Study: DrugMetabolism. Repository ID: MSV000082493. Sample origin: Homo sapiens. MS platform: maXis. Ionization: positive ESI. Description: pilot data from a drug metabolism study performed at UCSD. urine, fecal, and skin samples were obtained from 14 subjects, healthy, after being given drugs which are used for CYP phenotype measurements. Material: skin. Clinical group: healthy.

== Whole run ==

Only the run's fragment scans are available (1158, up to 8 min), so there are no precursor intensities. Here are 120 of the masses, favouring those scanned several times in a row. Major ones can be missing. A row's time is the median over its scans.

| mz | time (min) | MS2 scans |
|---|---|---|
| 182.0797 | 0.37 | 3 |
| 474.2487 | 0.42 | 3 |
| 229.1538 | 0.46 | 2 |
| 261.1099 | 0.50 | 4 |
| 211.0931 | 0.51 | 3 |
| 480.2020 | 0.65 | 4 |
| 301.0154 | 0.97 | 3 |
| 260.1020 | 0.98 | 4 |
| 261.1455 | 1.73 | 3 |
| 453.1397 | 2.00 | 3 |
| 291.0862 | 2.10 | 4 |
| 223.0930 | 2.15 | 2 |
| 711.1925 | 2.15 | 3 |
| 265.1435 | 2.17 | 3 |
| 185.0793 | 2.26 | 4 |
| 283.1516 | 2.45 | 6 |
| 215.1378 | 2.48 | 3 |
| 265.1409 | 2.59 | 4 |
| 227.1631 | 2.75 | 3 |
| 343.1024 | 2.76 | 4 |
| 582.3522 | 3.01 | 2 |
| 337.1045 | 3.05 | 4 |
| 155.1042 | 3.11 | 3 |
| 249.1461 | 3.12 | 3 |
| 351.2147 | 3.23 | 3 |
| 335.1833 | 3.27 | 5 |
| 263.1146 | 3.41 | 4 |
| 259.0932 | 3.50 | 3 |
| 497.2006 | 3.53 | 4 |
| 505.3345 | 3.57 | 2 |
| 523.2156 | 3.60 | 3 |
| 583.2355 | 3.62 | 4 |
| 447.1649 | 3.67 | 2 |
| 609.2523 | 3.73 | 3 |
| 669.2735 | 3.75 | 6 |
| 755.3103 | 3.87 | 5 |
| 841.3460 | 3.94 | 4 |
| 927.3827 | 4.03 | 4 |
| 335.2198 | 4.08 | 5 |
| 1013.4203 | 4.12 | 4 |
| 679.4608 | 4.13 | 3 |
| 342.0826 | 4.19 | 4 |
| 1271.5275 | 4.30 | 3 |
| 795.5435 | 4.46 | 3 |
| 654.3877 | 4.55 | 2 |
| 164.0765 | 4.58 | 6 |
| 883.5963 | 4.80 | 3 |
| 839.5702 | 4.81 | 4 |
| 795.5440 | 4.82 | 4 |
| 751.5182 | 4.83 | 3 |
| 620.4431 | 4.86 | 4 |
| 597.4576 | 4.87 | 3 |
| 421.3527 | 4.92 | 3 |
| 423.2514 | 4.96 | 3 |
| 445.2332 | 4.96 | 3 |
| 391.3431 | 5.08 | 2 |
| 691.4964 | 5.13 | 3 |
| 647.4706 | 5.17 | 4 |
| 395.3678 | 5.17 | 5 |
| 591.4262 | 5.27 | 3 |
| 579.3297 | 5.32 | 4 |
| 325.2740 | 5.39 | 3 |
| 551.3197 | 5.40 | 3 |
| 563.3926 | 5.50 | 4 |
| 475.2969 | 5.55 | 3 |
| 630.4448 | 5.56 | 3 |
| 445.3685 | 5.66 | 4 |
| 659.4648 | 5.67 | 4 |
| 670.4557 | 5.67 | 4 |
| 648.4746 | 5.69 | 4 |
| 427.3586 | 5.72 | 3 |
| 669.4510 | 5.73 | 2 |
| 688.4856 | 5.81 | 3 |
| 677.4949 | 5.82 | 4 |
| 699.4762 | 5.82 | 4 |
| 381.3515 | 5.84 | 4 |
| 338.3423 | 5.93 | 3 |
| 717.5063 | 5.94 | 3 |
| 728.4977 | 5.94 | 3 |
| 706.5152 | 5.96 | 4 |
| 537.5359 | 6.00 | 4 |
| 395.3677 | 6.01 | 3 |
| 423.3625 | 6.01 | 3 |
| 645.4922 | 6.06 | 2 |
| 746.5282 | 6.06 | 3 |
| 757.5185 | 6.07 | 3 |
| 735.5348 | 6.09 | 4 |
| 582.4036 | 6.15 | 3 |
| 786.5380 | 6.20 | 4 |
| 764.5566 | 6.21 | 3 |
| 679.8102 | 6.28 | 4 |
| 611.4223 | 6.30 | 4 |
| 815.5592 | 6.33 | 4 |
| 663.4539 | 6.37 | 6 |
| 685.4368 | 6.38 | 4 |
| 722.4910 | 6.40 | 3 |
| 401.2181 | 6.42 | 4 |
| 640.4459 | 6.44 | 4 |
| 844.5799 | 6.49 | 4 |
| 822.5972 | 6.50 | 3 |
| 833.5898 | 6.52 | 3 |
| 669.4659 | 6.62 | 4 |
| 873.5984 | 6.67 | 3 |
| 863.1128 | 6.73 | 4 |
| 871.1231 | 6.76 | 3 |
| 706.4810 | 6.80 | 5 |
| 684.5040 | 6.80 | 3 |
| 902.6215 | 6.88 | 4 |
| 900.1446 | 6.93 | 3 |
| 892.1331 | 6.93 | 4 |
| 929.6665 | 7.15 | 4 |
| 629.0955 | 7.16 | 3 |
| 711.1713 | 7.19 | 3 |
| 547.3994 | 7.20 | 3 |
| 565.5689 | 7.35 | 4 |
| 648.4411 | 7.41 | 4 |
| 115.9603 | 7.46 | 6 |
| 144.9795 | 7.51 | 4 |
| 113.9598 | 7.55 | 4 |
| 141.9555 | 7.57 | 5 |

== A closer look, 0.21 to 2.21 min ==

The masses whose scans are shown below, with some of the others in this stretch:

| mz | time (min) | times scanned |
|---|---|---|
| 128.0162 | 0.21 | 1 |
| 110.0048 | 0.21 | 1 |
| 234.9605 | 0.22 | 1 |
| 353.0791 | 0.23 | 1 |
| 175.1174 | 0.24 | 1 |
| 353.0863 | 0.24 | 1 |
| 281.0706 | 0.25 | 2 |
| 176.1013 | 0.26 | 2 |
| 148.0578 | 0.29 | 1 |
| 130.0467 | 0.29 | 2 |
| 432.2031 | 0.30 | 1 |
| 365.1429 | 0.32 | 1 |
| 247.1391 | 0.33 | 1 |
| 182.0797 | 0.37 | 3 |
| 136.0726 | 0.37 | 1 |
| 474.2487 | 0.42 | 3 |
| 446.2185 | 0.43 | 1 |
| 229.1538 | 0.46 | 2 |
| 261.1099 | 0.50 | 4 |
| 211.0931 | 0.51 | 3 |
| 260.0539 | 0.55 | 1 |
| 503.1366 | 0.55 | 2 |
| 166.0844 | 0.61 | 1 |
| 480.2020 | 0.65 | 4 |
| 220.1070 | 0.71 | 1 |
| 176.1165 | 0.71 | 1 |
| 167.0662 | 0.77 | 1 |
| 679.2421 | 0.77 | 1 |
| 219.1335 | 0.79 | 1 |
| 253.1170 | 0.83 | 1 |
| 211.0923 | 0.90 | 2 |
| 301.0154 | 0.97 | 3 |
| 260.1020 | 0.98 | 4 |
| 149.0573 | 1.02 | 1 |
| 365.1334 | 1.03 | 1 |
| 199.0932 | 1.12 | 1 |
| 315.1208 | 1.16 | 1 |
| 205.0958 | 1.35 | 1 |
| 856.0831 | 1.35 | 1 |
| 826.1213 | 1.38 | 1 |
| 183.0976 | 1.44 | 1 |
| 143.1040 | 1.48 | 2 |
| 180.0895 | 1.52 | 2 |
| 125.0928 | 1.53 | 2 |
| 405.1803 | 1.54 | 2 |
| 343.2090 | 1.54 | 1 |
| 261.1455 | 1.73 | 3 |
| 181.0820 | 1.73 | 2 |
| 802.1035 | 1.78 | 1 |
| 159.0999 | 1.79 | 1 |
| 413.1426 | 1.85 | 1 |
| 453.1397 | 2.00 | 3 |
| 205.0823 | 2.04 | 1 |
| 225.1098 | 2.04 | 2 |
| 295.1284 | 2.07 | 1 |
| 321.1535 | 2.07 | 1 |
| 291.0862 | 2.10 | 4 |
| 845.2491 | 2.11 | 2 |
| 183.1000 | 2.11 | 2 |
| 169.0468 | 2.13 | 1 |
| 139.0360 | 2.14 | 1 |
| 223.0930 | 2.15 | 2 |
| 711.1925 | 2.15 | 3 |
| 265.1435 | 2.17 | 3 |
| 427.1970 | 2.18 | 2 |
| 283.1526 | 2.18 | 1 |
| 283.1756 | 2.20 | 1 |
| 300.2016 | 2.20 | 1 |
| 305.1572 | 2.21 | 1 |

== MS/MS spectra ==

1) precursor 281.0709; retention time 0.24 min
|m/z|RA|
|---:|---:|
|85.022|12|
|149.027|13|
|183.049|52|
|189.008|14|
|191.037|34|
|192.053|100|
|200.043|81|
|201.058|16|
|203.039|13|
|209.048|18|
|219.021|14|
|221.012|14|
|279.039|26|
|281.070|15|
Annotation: Probably not a sample metabolite as such: calcium adduct ion, CaC12H17O5+.

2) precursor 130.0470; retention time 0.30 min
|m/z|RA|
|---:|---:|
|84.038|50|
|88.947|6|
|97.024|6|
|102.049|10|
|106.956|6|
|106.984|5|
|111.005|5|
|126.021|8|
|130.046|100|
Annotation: Composition C3H9NNaO3+; not identified further. A better scan would help confirm this.

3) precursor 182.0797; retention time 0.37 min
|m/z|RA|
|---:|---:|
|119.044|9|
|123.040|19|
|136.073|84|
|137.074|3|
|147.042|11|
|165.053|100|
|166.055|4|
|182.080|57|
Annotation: [M+H]+ of Tyrosine (C9H11NO3); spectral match. NC(Cc1ccc(O)cc1)C(=O)O. Class: Organic acids and derivatives > Carboxylic acids and derivatives.
Fragment ions:
- m/z 147.042 C9H7O2+
- m/z 165.053 C9H9O3+
- m/z 182.080 C9H12NO3+ precursor

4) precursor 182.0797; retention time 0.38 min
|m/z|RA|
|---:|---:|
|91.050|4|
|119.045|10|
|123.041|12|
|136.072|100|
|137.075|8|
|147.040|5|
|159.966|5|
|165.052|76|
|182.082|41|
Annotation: Best ion formula, uncertain: C9H12NO3+. A better scan would help confirm this.

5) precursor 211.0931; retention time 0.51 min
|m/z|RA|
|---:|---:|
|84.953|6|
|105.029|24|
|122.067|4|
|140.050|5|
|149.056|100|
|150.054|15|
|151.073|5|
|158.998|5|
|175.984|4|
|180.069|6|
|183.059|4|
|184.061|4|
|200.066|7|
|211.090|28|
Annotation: Best ion formula, uncertain: C9H16NaO4+. A better scan would help confirm this.
Fragment ions:
- m/z 149.056 C7H10NaO2+
- m/z 151.073 C7H12NaO2+

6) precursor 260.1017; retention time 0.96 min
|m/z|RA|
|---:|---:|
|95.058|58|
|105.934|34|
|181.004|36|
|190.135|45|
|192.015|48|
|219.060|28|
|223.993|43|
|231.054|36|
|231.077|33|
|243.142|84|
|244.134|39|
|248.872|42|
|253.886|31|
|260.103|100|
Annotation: Best ion formula, uncertain: C13H14N3O3+. A better scan would help confirm this. Some main peaks are unassigned, so the spectrum may be mixed.

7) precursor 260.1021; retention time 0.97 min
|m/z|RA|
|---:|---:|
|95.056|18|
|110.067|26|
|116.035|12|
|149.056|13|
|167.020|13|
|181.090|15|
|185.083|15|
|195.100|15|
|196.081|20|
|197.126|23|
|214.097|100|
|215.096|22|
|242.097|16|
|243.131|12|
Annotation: Best ion formula, uncertain: C13H14N3O3+.

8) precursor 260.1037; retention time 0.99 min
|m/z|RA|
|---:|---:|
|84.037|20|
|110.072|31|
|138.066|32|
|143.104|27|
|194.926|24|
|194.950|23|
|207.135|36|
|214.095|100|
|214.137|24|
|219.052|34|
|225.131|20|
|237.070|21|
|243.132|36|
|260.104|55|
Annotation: Best ion formula, uncertain: C13H14N3O3+. A better scan would help confirm this. Some main peaks are unassigned, so the spectrum may be mixed.

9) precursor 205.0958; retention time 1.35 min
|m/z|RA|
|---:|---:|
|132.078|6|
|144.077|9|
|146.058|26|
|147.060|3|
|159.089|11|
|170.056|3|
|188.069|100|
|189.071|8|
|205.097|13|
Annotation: Neutral formula C11H12N2O2 ([M+H]+); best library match Tryptophan, SMILES NC(Cc1c[nH]c2ccccc12)C(=O)O. The isomer O=C(O)CNCc1c[nH]c2ccccc12 fits about as well. (Organoheterocyclic compounds / Indoles and derivatives).
Fragment ions:
- m/z 146.058 C9H8NO+
- m/z 159.089 C10H11N2+
- m/z 188.069 C11H10NO2+
- m/z 205.097 C11H13N2O2+ precursor

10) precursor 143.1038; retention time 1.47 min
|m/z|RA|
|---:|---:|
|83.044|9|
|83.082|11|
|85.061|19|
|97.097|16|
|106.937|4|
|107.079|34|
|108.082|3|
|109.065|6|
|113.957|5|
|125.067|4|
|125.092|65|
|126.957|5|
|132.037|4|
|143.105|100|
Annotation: Best ion formula, uncertain: C6H16NaO2+. This ion alone may not settle the call.

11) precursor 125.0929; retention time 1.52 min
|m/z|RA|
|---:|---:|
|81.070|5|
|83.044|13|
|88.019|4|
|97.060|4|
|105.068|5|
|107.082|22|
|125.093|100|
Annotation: Best ion formula, uncertain: C6H14NaO+. A better scan would help confirm this.

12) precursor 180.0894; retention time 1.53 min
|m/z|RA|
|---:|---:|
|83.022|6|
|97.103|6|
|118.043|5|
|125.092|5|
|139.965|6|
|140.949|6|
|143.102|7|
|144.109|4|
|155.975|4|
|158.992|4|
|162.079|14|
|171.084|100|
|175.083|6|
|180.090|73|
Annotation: Precursor loses H2O to 162.079.

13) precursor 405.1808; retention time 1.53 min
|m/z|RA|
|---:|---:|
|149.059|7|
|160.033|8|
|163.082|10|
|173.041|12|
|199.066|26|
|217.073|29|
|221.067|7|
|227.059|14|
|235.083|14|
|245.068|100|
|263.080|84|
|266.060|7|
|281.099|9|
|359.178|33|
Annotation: Best ion formula, uncertain: C24H25N2O4+. A better scan would help confirm this.
Fragment ions:
- m/z 149.059 C9H9O2+
- m/z 217.073 C15H9N2+
- m/z 245.068 C16H9N2O+
- m/z 263.080 C16H11N2O2+

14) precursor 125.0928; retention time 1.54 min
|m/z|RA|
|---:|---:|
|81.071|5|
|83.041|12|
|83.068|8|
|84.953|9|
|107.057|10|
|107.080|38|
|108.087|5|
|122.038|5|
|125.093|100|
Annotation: Best ion formula, uncertain: C6H14NaO+. A better scan would help confirm this.

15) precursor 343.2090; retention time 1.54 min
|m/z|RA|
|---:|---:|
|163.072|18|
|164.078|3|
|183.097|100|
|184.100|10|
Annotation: Composition C16H32NaO6+; not identified further.
Fragment ions:
- m/z 183.097 C8H16NaO3+

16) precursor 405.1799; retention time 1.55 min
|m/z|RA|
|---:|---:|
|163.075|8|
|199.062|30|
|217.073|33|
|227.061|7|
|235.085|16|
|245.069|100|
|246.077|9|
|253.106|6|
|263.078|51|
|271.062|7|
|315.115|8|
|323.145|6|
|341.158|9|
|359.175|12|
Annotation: Best ion formula, uncertain: C24H25N2O4+. A better scan would help confirm this.
Fragment ions:
- m/z 163.075 C10H11O2+
- m/z 235.085 C15H11N2O+
- m/z 245.069 C16H9N2O+
- m/z 246.077 C13H12NO4+
- m/z 263.078 C16H11N2O2+
- m/z 359.175 C23H23N2O2+

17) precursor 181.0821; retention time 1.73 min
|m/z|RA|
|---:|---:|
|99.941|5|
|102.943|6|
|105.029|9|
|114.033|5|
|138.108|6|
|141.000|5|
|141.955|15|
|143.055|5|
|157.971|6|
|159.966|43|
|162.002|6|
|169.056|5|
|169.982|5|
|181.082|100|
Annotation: Likely inorganic or metal-containing ion. A better scan would help confirm this.

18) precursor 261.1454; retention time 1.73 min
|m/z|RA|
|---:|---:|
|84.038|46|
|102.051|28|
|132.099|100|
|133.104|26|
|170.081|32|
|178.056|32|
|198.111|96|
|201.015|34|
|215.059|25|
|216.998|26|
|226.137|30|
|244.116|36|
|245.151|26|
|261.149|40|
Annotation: Best ion formula, uncertain: C11H21N2O5+. A better scan would help confirm this.

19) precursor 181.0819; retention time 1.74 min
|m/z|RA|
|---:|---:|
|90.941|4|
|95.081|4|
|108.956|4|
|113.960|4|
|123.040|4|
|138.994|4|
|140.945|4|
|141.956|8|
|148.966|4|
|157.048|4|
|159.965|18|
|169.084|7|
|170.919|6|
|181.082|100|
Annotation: Likely inorganic or metal-containing ion. A better scan would help confirm this.

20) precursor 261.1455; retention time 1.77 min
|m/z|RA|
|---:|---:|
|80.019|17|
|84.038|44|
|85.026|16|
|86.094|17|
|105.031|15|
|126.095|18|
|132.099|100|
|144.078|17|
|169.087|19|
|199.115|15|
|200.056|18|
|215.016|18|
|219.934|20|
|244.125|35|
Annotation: Composition C11H21N2O5+; not identified further. A better scan would help confirm this.

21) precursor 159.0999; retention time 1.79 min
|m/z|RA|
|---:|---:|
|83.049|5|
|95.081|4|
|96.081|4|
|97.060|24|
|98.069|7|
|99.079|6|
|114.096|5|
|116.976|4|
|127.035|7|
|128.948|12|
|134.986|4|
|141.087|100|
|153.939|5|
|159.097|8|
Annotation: Best ion formula, uncertain: C8H15O3+. A better scan would help confirm this.

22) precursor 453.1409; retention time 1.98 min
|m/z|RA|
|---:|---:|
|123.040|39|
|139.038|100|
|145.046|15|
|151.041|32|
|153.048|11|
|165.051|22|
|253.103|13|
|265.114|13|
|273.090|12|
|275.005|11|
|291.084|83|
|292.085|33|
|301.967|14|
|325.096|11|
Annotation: Likely formula C21H24O11 ([M+H]+, ion C21H25O11+).

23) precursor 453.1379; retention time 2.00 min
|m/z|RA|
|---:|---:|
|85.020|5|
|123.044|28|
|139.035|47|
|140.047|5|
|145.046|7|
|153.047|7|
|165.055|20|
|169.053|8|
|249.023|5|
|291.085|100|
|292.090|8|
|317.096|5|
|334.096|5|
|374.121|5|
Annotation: Likely formula C21H24O11 ([M+H]+, ion C21H25O11+). Class: Flavonoids.
Candidates for C21H24O11 [M+H]+, with the chance of each:
- Catechin 7-O-glucopyranoside, OCC1OC(Oc2cc(O)c3c(c2)OC(c2ccc(O)c(O)c2)C(O)C3)C(O)C(O)C1O: 0.20
- Catechin-5-O-glucoside, OCC1OC(Oc2cc(O)cc3c2CC(O)C(c2ccc(O)c(O)c2)O3)C(O)C(O)C1O: 0.18
- Catechin 3-O-glucose, OCC1OC(OC2Cc3c(O)cc(O)cc3OC2c2ccc(O)c(O)c2)C(O)C(O)C1O: 0.06
- OCC1OC(Oc2cc(O)c3c(c2)OC(c2cc(O)cc(O)c2)C(O)C3)C(O)C(O)C1O: 0.05
- something else: 0.51
Fragment ions:
- m/z 123.044 C7H7O2+
- m/z 165.055 C9H9O3+
- m/z 249.023 C8H9O9+
- m/z 291.085 C15H15O6+

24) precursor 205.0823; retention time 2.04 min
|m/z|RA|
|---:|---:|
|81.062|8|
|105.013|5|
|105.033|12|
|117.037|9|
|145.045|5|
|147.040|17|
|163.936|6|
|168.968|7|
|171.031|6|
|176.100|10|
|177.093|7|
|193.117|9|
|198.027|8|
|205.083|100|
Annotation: Best ion formula, uncertain: C10H14NaO3+. A better scan would help confirm this.

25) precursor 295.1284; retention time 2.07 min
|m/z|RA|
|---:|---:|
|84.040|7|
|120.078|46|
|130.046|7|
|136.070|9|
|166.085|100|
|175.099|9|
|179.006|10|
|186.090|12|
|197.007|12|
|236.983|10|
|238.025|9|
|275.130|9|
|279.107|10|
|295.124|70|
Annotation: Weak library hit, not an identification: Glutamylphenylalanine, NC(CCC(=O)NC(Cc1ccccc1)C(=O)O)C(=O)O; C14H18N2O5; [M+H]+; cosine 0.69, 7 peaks. Precursor loses C5H7NO3 to 166.085.

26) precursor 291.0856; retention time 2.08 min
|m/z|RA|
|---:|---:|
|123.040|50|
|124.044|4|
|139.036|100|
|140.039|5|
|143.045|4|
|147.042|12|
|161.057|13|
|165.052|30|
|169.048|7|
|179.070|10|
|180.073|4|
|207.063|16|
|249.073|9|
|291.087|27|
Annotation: Composition C15H15O6+; not identified further. A better scan would help confirm this. Some main peaks are unassigned, so the spectrum may be mixed.

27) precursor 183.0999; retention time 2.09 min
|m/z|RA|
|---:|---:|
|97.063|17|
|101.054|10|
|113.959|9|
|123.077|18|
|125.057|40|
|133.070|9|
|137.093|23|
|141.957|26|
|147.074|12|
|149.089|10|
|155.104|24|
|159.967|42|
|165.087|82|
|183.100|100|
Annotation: Composition C10H15O3+; not identified further. A better scan would help confirm this.

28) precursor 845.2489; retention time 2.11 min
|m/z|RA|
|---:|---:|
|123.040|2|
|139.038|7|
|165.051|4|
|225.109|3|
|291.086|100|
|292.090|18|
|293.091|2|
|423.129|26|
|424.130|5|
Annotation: Composition C40H45O20+; not identified further. Class: Flavonoids.
Fragment ions:
- m/z 139.038 C7H7O3+
- m/z 291.086 C15H15O6+

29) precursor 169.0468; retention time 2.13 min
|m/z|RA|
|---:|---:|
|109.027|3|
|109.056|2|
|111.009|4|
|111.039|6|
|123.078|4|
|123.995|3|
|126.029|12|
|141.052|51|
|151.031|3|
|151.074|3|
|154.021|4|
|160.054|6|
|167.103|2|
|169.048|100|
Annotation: Best ion formula, uncertain: C6H10NaO4+. A better scan would help confirm this.
Fragment ions:
- m/z 141.052 C5H10NaO3+
- m/z 169.048 C6H10NaO4+ precursor

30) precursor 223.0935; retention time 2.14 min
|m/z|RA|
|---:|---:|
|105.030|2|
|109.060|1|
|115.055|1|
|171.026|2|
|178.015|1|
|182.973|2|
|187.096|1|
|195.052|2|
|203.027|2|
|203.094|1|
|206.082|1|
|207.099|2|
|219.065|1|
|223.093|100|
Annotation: Best ion formula, uncertain: C10H16NaO4+. A better scan would help confirm this.

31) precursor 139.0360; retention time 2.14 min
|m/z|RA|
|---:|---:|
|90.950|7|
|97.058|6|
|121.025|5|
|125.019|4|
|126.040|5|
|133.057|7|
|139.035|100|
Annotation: Best ion formula, uncertain: C5H8NaO3+. A better scan would help confirm this.

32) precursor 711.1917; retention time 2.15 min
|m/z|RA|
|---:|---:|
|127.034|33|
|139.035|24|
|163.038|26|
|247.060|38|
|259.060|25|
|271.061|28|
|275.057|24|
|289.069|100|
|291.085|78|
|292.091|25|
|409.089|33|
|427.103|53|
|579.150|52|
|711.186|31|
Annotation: Likely formula C35H34O16 ([M+H]+, ion C35H35O16+). Class: Flavonoids.
Candidates for C35H34O16 [M+H]+, with the chance of each:
- Oc1cc(O)c2c(c1)OC(c1ccc(O)c(O)c1)C(OC1OCC(O)C(O)C1O)C2c1c(O)cc(O)c2c1OC(c1ccc(O)c(O)c1)C(O)C2 (in silico): 0.09
- Oc1cc(O)c2c(c1)OC(c1ccc(O)c(O)c1)C(O)C2c1c(OC2OCC(O)C(O)C2O)cc(O)c2c1OC(c1ccc(O)c(O)c1)C(O)C2: 0.07
- something else: 0.84
Fragment ions:
- m/z 163.038 C9H7O3+
- m/z 247.060 C13H11O5+
- m/z 259.060 C14H11O5+
- m/z 271.061 C15H11O5+
- m/z 275.057 C14H11O6+
- m/z 289.069 C15H13O6+
- m/z 291.085 C15H15O6+
- m/z 409.089 C22H17O8+
- m/z 579.150 C30H27O12+
- m/z 711.186 C35H35O16+ precursor

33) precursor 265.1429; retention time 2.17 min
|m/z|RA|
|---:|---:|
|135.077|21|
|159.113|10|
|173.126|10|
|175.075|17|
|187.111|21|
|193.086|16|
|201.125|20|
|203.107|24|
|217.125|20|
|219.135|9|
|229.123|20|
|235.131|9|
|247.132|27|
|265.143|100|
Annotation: Composition C15H21O4+; not identified further.
Fragment ions:
- m/z 175.075 C11H11O2+
- m/z 187.111 C13H15O+
- m/z 193.086 C11H13O3+
- m/z 201.125 C14H17O+
- m/z 203.107 C13H15O2+
- m/z 219.135 C14H19O2+
- m/z 229.123 C15H17O2+
- m/z 235.131 C14H19O3+
- m/z 247.132 C15H19O3+
- m/z 265.143 C15H21O4+ precursor

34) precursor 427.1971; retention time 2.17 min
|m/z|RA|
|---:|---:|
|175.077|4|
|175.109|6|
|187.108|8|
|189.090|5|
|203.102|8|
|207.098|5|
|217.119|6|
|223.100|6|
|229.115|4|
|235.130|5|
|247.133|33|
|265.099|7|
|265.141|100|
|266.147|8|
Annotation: Likely formula C21H30O9 ([M+H]+, ion C21H31O9+). A better scan would help confirm this.
Fragment ions:
- m/z 189.090 C12H13O2+
- m/z 217.119 C14H17O2+
- m/z 235.130 C14H19O3+
- m/z 247.133 C15H19O3+
- m/z 265.141 C15H21O4+

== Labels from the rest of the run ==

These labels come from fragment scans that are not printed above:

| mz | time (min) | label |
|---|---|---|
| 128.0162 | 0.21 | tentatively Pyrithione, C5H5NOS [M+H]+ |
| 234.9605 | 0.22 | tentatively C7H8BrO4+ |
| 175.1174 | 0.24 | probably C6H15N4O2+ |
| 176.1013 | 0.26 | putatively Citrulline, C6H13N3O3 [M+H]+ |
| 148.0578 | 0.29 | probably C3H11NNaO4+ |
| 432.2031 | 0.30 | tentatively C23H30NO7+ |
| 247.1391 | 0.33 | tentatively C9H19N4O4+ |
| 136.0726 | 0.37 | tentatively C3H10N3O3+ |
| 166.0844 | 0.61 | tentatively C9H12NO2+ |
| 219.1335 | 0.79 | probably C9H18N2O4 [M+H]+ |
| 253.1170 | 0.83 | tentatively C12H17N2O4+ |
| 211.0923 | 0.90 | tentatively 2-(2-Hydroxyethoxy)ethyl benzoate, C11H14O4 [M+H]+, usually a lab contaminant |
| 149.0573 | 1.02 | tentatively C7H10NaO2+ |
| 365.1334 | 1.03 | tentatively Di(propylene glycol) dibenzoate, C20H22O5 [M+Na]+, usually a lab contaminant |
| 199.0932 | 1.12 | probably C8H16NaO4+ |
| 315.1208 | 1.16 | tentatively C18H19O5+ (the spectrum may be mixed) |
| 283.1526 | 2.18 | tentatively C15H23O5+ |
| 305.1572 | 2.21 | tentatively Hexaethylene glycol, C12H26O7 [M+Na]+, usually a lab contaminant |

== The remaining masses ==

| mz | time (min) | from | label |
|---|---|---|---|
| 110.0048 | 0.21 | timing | probably [M+H-H2O]+ of the molecule that gives 128.0162 (tentatively Pyrithione) |
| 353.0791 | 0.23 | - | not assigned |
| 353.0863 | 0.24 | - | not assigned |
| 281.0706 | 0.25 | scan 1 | probably a calcium adduct ion |
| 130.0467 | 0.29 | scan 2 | probably C3H9NNaO3+ |
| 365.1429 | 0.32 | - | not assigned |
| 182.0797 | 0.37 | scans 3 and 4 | putatively Tyrosine, C9H11NO3 [M+H]+ |
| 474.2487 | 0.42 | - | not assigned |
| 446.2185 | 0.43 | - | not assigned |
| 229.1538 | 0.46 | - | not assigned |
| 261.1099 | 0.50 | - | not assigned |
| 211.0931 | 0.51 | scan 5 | tentatively C9H16NaO4+ |
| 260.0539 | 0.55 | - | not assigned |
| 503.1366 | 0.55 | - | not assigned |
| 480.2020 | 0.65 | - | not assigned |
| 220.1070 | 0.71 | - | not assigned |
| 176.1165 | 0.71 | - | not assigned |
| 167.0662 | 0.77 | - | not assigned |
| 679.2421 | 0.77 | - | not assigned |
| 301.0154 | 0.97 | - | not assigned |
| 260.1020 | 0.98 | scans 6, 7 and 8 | tentatively C13H14N3O3+ (the spectrum may be mixed) |
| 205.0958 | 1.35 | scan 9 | putatively Tryptophan or an isomer, C11H12N2O2 [M+H]+ |
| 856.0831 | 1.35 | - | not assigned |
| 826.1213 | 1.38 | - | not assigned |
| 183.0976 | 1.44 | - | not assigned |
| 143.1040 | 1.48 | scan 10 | tentatively C6H16NaO2+ |
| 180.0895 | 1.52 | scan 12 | not assigned |
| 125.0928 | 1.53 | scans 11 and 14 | tentatively C6H14NaO+ |
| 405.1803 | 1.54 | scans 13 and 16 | tentatively C24H25N2O4+ |
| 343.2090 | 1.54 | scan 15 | C16H32NaO6+ |
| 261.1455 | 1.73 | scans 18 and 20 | tentatively C11H21N2O5+ |
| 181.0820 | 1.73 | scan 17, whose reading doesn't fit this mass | not assigned |
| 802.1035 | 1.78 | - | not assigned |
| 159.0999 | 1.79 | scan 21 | tentatively C8H15O3+ |
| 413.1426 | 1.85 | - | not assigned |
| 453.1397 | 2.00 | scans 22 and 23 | probably C21H24O11 [M+H]+ |
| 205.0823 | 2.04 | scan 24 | tentatively C10H14NaO3+ |
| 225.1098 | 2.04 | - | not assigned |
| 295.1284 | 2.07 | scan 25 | not assigned |
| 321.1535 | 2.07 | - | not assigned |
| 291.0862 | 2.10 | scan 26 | probably C15H15O6+ (the spectrum may be mixed) |
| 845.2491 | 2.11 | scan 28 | C40H45O20+ |
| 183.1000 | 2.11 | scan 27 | probably C10H15O3+ |
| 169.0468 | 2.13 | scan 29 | tentatively C6H10NaO4+ |
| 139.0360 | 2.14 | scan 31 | tentatively C5H8NaO3+ |
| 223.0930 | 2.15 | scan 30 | tentatively C10H16NaO4+ |
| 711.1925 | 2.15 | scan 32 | probably C35H34O16 [M+H]+ |
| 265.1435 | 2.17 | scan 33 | C15H21O4+ |
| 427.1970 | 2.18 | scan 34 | probably C21H30O9 [M+H]+ |
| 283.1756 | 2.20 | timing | probably [M+H]+ of the molecule that gives 305.1572 (tentatively Hexaethylene glycol), usually a lab contaminant |
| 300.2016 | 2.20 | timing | probably [M+NH4]+ of the molecule that gives 305.1572 (tentatively Hexaethylene glycol), usually a lab contaminant |

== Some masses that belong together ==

- At 0.21 min, 2 masses probably come from one molecule, tentatively Pyrithione (C5H5NOS): 128.0162 [M+H]+ and 110.0048 [M+H-H2O]+.
- At 2.21 min, 3 masses probably come from one molecule, tentatively Hexaethylene glycol (C12H26O7), usually a lab contaminant: 305.1572 [M+Na]+, 283.1756 [M+H]+ and 300.2016 [M+NH4]+.